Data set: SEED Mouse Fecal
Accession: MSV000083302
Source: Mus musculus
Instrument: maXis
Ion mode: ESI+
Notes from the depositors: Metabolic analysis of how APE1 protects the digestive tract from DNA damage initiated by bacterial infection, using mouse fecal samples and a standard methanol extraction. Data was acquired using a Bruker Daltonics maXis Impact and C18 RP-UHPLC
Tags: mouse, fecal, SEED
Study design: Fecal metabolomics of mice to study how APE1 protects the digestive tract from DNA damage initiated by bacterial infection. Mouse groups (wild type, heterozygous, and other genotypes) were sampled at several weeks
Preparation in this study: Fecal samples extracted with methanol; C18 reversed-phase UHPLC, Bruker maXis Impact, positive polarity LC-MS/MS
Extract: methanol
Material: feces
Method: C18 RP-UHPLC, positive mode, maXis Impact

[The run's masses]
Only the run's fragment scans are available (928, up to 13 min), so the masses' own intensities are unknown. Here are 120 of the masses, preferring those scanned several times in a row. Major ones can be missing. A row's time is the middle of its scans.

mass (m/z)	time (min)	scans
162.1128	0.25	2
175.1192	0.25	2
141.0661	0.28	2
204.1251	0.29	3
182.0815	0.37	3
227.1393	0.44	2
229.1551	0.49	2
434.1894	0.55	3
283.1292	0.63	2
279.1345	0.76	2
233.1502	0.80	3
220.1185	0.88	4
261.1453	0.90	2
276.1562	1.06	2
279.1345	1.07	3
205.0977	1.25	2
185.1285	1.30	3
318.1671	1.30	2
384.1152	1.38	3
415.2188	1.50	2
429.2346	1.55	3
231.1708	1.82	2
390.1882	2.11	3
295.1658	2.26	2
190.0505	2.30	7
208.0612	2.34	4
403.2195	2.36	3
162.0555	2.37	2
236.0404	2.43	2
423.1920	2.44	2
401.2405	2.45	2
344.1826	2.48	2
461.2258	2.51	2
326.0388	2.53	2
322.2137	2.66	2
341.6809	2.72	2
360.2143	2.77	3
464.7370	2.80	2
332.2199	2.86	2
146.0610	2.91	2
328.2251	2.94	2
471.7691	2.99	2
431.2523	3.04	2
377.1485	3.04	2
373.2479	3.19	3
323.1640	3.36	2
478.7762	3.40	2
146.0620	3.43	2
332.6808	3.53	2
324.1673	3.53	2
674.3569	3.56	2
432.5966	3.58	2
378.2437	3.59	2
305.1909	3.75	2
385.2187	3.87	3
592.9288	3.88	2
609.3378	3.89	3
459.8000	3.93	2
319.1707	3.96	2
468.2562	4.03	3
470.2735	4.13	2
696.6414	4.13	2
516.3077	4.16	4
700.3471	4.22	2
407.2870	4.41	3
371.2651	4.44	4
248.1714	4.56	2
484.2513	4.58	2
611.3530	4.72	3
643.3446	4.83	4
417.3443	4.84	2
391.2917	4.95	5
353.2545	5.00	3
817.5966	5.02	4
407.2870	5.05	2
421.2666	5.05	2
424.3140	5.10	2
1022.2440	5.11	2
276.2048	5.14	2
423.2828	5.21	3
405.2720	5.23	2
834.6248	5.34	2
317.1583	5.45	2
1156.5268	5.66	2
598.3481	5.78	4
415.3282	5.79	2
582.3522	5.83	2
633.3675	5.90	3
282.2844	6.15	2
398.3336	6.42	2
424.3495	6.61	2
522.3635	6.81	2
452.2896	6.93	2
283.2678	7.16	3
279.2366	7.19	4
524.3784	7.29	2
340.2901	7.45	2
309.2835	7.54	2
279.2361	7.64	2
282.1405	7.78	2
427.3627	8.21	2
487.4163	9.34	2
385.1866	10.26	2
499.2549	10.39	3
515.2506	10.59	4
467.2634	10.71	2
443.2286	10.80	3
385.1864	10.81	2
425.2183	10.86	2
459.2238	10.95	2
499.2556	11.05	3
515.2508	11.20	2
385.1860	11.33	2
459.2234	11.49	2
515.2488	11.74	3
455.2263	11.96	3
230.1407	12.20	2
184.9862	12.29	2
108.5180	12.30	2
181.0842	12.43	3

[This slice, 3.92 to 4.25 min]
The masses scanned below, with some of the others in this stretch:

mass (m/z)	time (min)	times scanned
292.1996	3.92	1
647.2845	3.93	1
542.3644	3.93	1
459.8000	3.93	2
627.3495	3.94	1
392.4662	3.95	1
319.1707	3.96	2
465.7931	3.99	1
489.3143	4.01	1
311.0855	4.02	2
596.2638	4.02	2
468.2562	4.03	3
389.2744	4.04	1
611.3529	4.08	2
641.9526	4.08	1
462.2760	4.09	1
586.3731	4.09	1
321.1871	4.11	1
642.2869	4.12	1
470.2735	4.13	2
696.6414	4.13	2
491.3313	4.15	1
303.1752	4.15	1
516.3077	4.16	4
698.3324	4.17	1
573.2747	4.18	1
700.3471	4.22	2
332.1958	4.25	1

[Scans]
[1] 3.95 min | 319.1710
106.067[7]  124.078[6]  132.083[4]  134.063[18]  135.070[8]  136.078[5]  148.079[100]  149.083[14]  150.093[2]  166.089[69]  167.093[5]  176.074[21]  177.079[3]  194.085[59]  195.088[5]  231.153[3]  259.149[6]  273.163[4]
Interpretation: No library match. Formula candidates: C14H27N2O4S+ 0.25. Small ions: 124.078 C7H10NO+.

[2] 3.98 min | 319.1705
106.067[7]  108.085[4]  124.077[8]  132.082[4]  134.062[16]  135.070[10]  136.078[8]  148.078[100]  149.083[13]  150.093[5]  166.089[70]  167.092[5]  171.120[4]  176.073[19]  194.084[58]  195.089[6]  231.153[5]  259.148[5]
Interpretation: C17H23N2O4+; most likely C17H22N2O4 as [M+H]+. No structure assigned.
Annotated peaks:
- 106.067 C7H8N+
- 124.077 C7H10NO+
- 134.062 C8H8NO+
- 148.078 C9H10NO+
- 150.093 C9H12NO+
- 176.073 C10H10NO2+
- 194.084 C10H12NO3+
- 231.153 C14H19N2O+ loss of C3H4O3
- 259.148 C15H19N2O2+ loss of C2H4O2

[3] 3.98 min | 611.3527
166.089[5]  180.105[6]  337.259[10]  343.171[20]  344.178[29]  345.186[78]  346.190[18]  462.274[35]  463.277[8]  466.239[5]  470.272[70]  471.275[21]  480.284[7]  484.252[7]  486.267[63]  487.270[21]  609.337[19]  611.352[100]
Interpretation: Ion formula probably C33H47N4O7+. This scan alone may not settle the call.
Annotated peaks:
- 166.089 C9H12NO2+
- 344.178 C22H22N3O+
- 462.274 C28H36N3O3+
- 480.284 C28H38N3O4+
- 611.352 C33H47N4O7+ precursor

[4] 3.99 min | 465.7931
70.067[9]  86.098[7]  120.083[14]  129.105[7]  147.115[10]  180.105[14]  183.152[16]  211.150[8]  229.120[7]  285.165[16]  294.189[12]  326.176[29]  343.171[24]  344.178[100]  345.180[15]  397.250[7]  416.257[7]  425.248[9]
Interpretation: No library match. No formula scored well. Small ions: 86.098 C5H12N+, 70.067 C4H8N+.

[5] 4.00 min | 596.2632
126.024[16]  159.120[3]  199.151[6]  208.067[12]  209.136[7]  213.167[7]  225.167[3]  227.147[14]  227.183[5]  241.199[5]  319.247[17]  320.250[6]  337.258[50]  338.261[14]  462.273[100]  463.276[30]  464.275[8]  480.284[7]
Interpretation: Tentatively 3-Sulfocholyltaurine, CC(CCC(=O)NCCS(=O)(=O)O)C1CCC2C3C(O)CC4CC(OS(=O)(=O)O)CCC4(C)C3CC(O)C12C or a related isomer (C26H45NO10S2, [M+H]+). Class: Steroids and steroid derivatives.
Annotated peaks:
- 126.024 C2H8NO3S+
- 208.067 C7H14NO4S+
- 209.136 C13H21S+
Ranked candidates for C26H45NO10S2 [M+H]+:
- 3-Sulfocholyltaurine, CC(CCC(=O)NCCS(=O)(=O)O)C1CCC2C3C(O)CC4CC(OS(=O)(=O)O)CCC4(C)C3CC(O)C12C (0.40)
- CC(CCC(=O)NCCS(=O)(=O)O)C1CCC2C3C(OS(=O)(=O)O)CC4CC(O)CCC4(C)C3CC(O)C12C (0.13)
- CC(CCC(=O)NCCS(=O)(=O)O)C1CCC2C3C(OS(=O)(=O)O)C(O)C4CC(O)CCC4(C)C3CCC12C (0.06)
- none of these (0.41)

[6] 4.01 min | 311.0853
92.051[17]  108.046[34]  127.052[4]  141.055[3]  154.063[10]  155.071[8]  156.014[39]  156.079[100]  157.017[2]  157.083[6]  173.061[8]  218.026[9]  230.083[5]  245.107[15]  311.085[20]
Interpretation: [M+H]+ of C12H14N4O4S; best candidate, uncertain: Sulfadimethoxine, COc1cc(NS(=O)(=O)c2ccc(N)cc2)nc(OC)n1. Class: Benzene and substituted derivatives. This scan alone may not settle the call.
Annotated peaks:
- 92.051 C6H6N+
- 108.046 C6H6NO+
- 155.071 C8H11O3+
- 156.014 C6H6NO2S+
- 245.107 C12H13N4O2+ loss of H2O2S
- 311.085 C12H15N4O4S+ precursor
Ranked candidates for C12H14N4O4S [M+H]+:
- Sulfadimethoxine, COc1cc(NS(=O)(=O)c2ccc(N)cc2)nc(OC)n1 (0.66)
- sulphamoprine, COc1cc(OC)nc(NS(=O)(=O)c2ccc(N)cc2)n1 (0.08)
- Sulfadoxine, COc1ncnc(NS(=O)(=O)c2ccc(N)cc2)c1OC (0.04)
- none of these (0.22)

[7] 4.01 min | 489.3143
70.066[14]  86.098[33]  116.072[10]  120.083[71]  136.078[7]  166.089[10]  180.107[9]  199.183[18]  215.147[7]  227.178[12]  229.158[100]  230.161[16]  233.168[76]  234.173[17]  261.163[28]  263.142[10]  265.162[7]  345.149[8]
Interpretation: C26H41N4O5+; most likely C26H40N4O5 as [M+H]+. No structure assigned. Class: Polypeptides. This scan alone may not settle the call.
Annotated peaks:
- 70.066 C4H8N+
- 86.098 C5H12N+
- 116.072 C5H10NO2+
- 120.083 C8H10N+
- 136.078 C8H10NO+
- 199.183 C11H23N2O+
- 233.168 C14H21N2O+
- 265.162 C19H21O+
- 345.149 C18H21N2O5+
Ranked candidates for C26H40N4O5 [M+H]+:
- CCC(C)C(NC(=O)C(N)CC(C)C)C(=O)N1CCCC1C(=O)NC(Cc1ccccc1)C(=O)O (in silico) (0.05)
- CCC(C)C(N)C(=O)NC(C(=O)N1CCCC1C(=O)NC(Cc1ccccc1)C(=O)O)C(C)CC (in silico) (0.03)
- CC(C)CC(N)C(=O)NC(CC(C)C)C(=O)N1CCCC1C(=O)NC(Cc1ccccc1)C(=O)O (in silico) (0.03)
- CCC(C)C(N)C(=O)NC(CC(C)C)C(=O)N1CCCC1C(=O)NC(Cc1ccccc1)C(=O)O (in silico) (0.03)
- none of these (0.86)

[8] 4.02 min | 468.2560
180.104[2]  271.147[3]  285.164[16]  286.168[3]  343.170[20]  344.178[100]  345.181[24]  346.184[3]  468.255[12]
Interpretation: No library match. Formula candidates: C24H39NO6P+ 0.09.

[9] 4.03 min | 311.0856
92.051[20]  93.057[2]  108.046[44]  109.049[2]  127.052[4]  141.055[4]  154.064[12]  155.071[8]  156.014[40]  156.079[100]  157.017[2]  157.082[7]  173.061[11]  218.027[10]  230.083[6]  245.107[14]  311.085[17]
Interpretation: [M+H]+ of C12H14N4O4S; best candidate, uncertain: Sulfadimethoxine, COc1cc(NS(=O)(=O)c2ccc(N)cc2)nc(OC)n1. Class: Benzene and substituted derivatives. This scan alone may not settle the call.
Annotated peaks:
- 92.051 C6H6N+
- 108.046 C6H6NO+
- 141.055 C7H9O3+
- 155.071 C8H11O3+
- 156.014 C6H6NO2S+
- 245.107 C12H13N4O2+ loss of H2O2S
- 311.085 C12H15N4O4S+ precursor
Ranked candidates for C12H14N4O4S [M+H]+:
- Sulfadimethoxine, COc1cc(NS(=O)(=O)c2ccc(N)cc2)nc(OC)n1 (0.69)
- sulphamoprine, COc1cc(OC)nc(NS(=O)(=O)c2ccc(N)cc2)n1 (0.08)
- Sulfadoxine, COc1ncnc(NS(=O)(=O)c2ccc(N)cc2)c1OC (0.04)
- none of these (0.19)

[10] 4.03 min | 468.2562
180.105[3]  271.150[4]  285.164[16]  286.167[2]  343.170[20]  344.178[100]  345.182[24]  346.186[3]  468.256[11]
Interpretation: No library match. Formula candidates: C24H39NO6P+ 0.10.

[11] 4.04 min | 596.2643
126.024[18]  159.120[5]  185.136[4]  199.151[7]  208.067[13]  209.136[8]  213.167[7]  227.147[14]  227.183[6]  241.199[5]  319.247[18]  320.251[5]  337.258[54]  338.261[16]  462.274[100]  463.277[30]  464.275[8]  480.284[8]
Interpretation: Tentatively 3-Sulfocholyltaurine, CC(CCC(=O)NCCS(=O)(=O)O)C1CCC2C3C(O)CC4CC(OS(=O)(=O)O)CCC4(C)C3CC(O)C12C or a related isomer (C26H45NO10S2, [M+H]+). Class: Steroids and steroid derivatives. This scan alone may not settle the call.
Annotated peaks:
- 126.024 C2H8NO3S+
- 159.120 C9H19S+
- 208.067 C7H14NO4S+
- 464.275 C22H42NO7S+
Ranked candidates for C26H45NO10S2 [M+H]+:
- 3-Sulfocholyltaurine, CC(CCC(=O)NCCS(=O)(=O)O)C1CCC2C3C(O)CC4CC(OS(=O)(=O)O)CCC4(C)C3CC(O)C12C (0.36)
- CC(CCC(=O)NCCS(=O)(=O)O)C1CCC2C3C(OS(=O)(=O)O)CC4CC(O)CCC4(C)C3CC(O)C12C (0.12)
- CC(CCC(=O)NCCS(=O)(=O)O)C1CCC2C3C(OS(=O)(=O)O)C(O)C4CC(O)CCC4(C)C3CCC12C (0.06)
- none of these (0.46)

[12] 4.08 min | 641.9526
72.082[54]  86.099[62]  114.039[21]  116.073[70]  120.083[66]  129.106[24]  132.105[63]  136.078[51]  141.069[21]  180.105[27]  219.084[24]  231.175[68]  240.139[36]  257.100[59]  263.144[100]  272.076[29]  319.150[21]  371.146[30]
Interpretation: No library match. No formula scored well. Small ions: 116.073 C5H10NO2+, 86.099 C5H12N+, 72.082 C4H10N+. Possible markers: 86.099 (leucine or isoleucine immonium).

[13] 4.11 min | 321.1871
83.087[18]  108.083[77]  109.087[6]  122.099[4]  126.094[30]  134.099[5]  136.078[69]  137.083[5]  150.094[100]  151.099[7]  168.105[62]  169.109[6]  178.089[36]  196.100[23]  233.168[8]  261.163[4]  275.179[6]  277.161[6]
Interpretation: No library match. Formula candidates: C14H29N2O4S+ 0.09. Small ions: 126.094 C7H12NO+, 108.083 C7H10N+, 83.087 C6H11+.

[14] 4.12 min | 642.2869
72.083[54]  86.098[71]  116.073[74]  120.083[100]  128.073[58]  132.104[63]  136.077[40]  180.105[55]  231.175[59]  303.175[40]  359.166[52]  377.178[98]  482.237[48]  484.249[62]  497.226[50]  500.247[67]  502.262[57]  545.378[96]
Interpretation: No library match. No formula scored well. Small ions: 132.104 C6H14NO2+, 86.098 C5H12N+, 72.083 C4H10N+. Possible markers: 86.098 (leucine or isoleucine immonium).

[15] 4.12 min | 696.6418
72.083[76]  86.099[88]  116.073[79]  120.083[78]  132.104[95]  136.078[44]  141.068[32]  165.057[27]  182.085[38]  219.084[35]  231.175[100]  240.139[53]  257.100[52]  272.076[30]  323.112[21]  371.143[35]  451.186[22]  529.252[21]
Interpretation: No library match. No formula scored well. Small ions: 132.104 C6H14NO2+, 116.073 C5H10NO2+, 72.083 C4H10N+.

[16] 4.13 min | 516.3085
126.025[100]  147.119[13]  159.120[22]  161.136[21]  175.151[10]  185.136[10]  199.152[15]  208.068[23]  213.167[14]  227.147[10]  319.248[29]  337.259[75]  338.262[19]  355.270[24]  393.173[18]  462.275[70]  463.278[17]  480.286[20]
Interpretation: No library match. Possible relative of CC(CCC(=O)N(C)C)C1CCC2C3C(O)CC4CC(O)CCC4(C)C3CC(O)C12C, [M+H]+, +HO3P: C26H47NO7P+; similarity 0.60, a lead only. No formula scored well. Mass differences fit 2 H2O to 480.286, 3 H2O to 462.275.

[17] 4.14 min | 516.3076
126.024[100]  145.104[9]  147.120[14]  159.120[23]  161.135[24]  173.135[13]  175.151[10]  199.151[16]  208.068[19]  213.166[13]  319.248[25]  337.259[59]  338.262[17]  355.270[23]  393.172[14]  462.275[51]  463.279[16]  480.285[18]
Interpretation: Likely taurohyocholic acid, CC(CCC(=O)NCCS(=O)(=O)O)C1CCC2C3C(O)C(O)C4CC(O)CCC4(C)C3CCC12C or a close isomer (C26H45NO7S, [M+H]+). Class: Steroids and steroid derivatives. This scan alone may not settle the call.
Annotated peaks:
- 126.024 C2H8NO3S+
- 145.104 C8H17S+
- 147.120 C8H19S+
- 159.120 C9H19S+
- 161.135 C9H21S+
- 173.135 C10H21S+
- 175.151 C10H23S+
- 355.270 C21H39O2S+
- 462.275 C26H40NO4S+ loss of 3 H2O
- 480.285 C26H42NO5S+ loss of 2 H2O
Ranked candidates for C26H45NO7S [M+H]+:
- taurohyocholic acid, CC(CCC(=O)NCCS(=O)(=O)O)C1CCC2C3C(O)C(O)C4CC(O)CCC4(C)C3CCC12C (0.25)
- CC(CCC(=O)NCCS(=O)(=O)O)C1CCC2C3(O)CCC4CC(O)CCC4(C)C3CC(O)C12C (0.07)
- none of these (0.68)

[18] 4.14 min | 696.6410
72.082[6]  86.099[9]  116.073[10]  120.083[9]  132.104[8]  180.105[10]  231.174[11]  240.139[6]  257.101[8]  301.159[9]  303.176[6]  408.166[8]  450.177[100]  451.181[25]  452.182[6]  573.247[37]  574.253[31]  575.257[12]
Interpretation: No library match. No formula scored well. Small ions: 116.073 C5H10NO2+, 86.099 C5H12N+, 72.082 C4H10N+.

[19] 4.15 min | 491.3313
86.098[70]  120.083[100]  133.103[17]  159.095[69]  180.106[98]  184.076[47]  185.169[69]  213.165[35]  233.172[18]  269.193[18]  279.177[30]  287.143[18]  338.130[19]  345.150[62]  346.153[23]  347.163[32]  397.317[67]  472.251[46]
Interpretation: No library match. No formula scored well. Small ions: 86.098 C5H12N+.

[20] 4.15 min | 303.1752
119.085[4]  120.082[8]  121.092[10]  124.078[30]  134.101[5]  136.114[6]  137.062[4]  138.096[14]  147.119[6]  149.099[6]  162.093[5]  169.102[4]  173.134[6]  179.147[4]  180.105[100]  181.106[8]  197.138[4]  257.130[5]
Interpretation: Ion formula probably C17H23N2O3+. This scan alone may not settle the call. Much of the strong signal is not assigned to this ion.

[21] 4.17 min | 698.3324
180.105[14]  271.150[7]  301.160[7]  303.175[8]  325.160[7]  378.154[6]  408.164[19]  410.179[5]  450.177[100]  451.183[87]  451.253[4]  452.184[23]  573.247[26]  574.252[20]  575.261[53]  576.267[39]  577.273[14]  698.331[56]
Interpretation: Ion formula probably C35H48N5O8S+. This scan alone may not settle the call.
Annotated peaks:
- 180.105 C7H18NO2S+
- 698.331 C35H48N5O8S+ precursor

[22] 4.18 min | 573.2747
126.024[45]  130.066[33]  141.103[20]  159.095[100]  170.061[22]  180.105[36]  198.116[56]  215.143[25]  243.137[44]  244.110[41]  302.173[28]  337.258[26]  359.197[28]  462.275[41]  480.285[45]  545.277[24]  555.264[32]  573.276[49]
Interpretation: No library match. Formula candidates: C31H42ClN2O6+ 0.08. Mass differences fit H2O to 555.264, CO to 545.277.

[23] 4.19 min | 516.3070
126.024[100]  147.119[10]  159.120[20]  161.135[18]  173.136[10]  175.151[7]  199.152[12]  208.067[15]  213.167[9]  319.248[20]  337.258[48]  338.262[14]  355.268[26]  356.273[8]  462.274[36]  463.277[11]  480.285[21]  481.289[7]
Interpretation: Likely taurohyocholic acid, CC(CCC(=O)NCCS(=O)(=O)O)C1CCC2C3C(O)C(O)C4CC(O)CCC4(C)C3CCC12C or a close isomer (C26H45NO7S, [M+H]+). Class: Steroids and steroid derivatives. This scan alone may not settle the call.
Annotated peaks:
- 126.024 C2H8NO3S+
- 159.120 C9H19S+
- 173.136 C10H21S+
- 199.152 C12H23S+
- 208.067 C7H14NO4S+
- 213.167 C13H25S+
- 462.274 C26H40NO4S+ loss of 3 H2O
- 480.285 C26H42NO5S+ loss of 2 H2O
Ranked candidates for C26H45NO7S [M+H]+:
- taurohyocholic acid, CC(CCC(=O)NCCS(=O)(=O)O)C1CCC2C3C(O)C(O)C4CC(O)CCC4(C)C3CCC12C (0.36)
- CC(CCC(=O)NCCS(=O)(=O)O)C1CCC2C3(O)CCC4CC(O)CCC4(C)C3CC(O)C12C (0.07)
- none of these (0.57)

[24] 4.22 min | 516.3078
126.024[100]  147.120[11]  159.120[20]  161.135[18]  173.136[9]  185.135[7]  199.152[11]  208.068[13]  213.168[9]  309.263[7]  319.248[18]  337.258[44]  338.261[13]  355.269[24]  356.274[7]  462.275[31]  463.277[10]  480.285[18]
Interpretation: Likely taurohyocholic acid, CC(CCC(=O)NCCS(=O)(=O)O)C1CCC2C3C(O)C(O)C4CC(O)CCC4(C)C3CCC12C (C26H45NO7S, [M+H]+). Class: Steroids and steroid derivatives.
Annotated peaks:
- 126.024 C2H8NO3S+
- 147.120 C8H19S+
- 159.120 C9H19S+
- 161.135 C9H21S+
- 173.136 C10H21S+
- 199.152 C12H23S+
- 213.168 C13H25S+
- 309.263 C20H37S+
- 355.269 C21H39O2S+
- 462.275 C26H40NO4S+ loss of 3 H2O
- 480.285 C26H42NO5S+ loss of 2 H2O
Ranked candidates for C26H45NO7S [M+H]+:
- taurohyocholic acid, CC(CCC(=O)NCCS(=O)(=O)O)C1CCC2C3C(O)C(O)C4CC(O)CCC4(C)C3CCC12C (0.74)
- none of these (0.26)

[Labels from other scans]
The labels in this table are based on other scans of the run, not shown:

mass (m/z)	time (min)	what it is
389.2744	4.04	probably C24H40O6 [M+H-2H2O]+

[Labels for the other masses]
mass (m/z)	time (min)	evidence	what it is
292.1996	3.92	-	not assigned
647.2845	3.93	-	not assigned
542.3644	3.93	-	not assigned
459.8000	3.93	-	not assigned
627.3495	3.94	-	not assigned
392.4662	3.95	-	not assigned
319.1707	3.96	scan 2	probably C17H22N2O4 [M+H]+
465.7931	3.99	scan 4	not assigned
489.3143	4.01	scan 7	probably C26H40N4O5 [M+H]+
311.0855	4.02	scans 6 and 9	tentatively Sulfadimethoxine, C12H14N4O4S [M+H]+, often an added standard
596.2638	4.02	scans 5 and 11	tentatively 3-Sulfocholyltaurine or an isomer, C26H45NO10S2 [M+H]+
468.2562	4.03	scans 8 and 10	not assigned
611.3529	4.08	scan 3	tentatively C33H47N4O7+
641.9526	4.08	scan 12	not assigned
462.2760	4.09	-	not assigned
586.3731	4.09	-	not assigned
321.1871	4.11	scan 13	not assigned
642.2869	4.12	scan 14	not assigned
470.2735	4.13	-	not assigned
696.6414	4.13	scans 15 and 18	not assigned
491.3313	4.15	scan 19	not assigned
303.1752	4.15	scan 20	tentatively C17H23N2O3+ (the spectrum may be mixed)
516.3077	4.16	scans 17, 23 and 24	likely taurohyocholic acid or an isomer, C26H45NO7S [M+H]+
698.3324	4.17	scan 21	tentatively C35H48N5O8S+
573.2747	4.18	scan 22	not assigned
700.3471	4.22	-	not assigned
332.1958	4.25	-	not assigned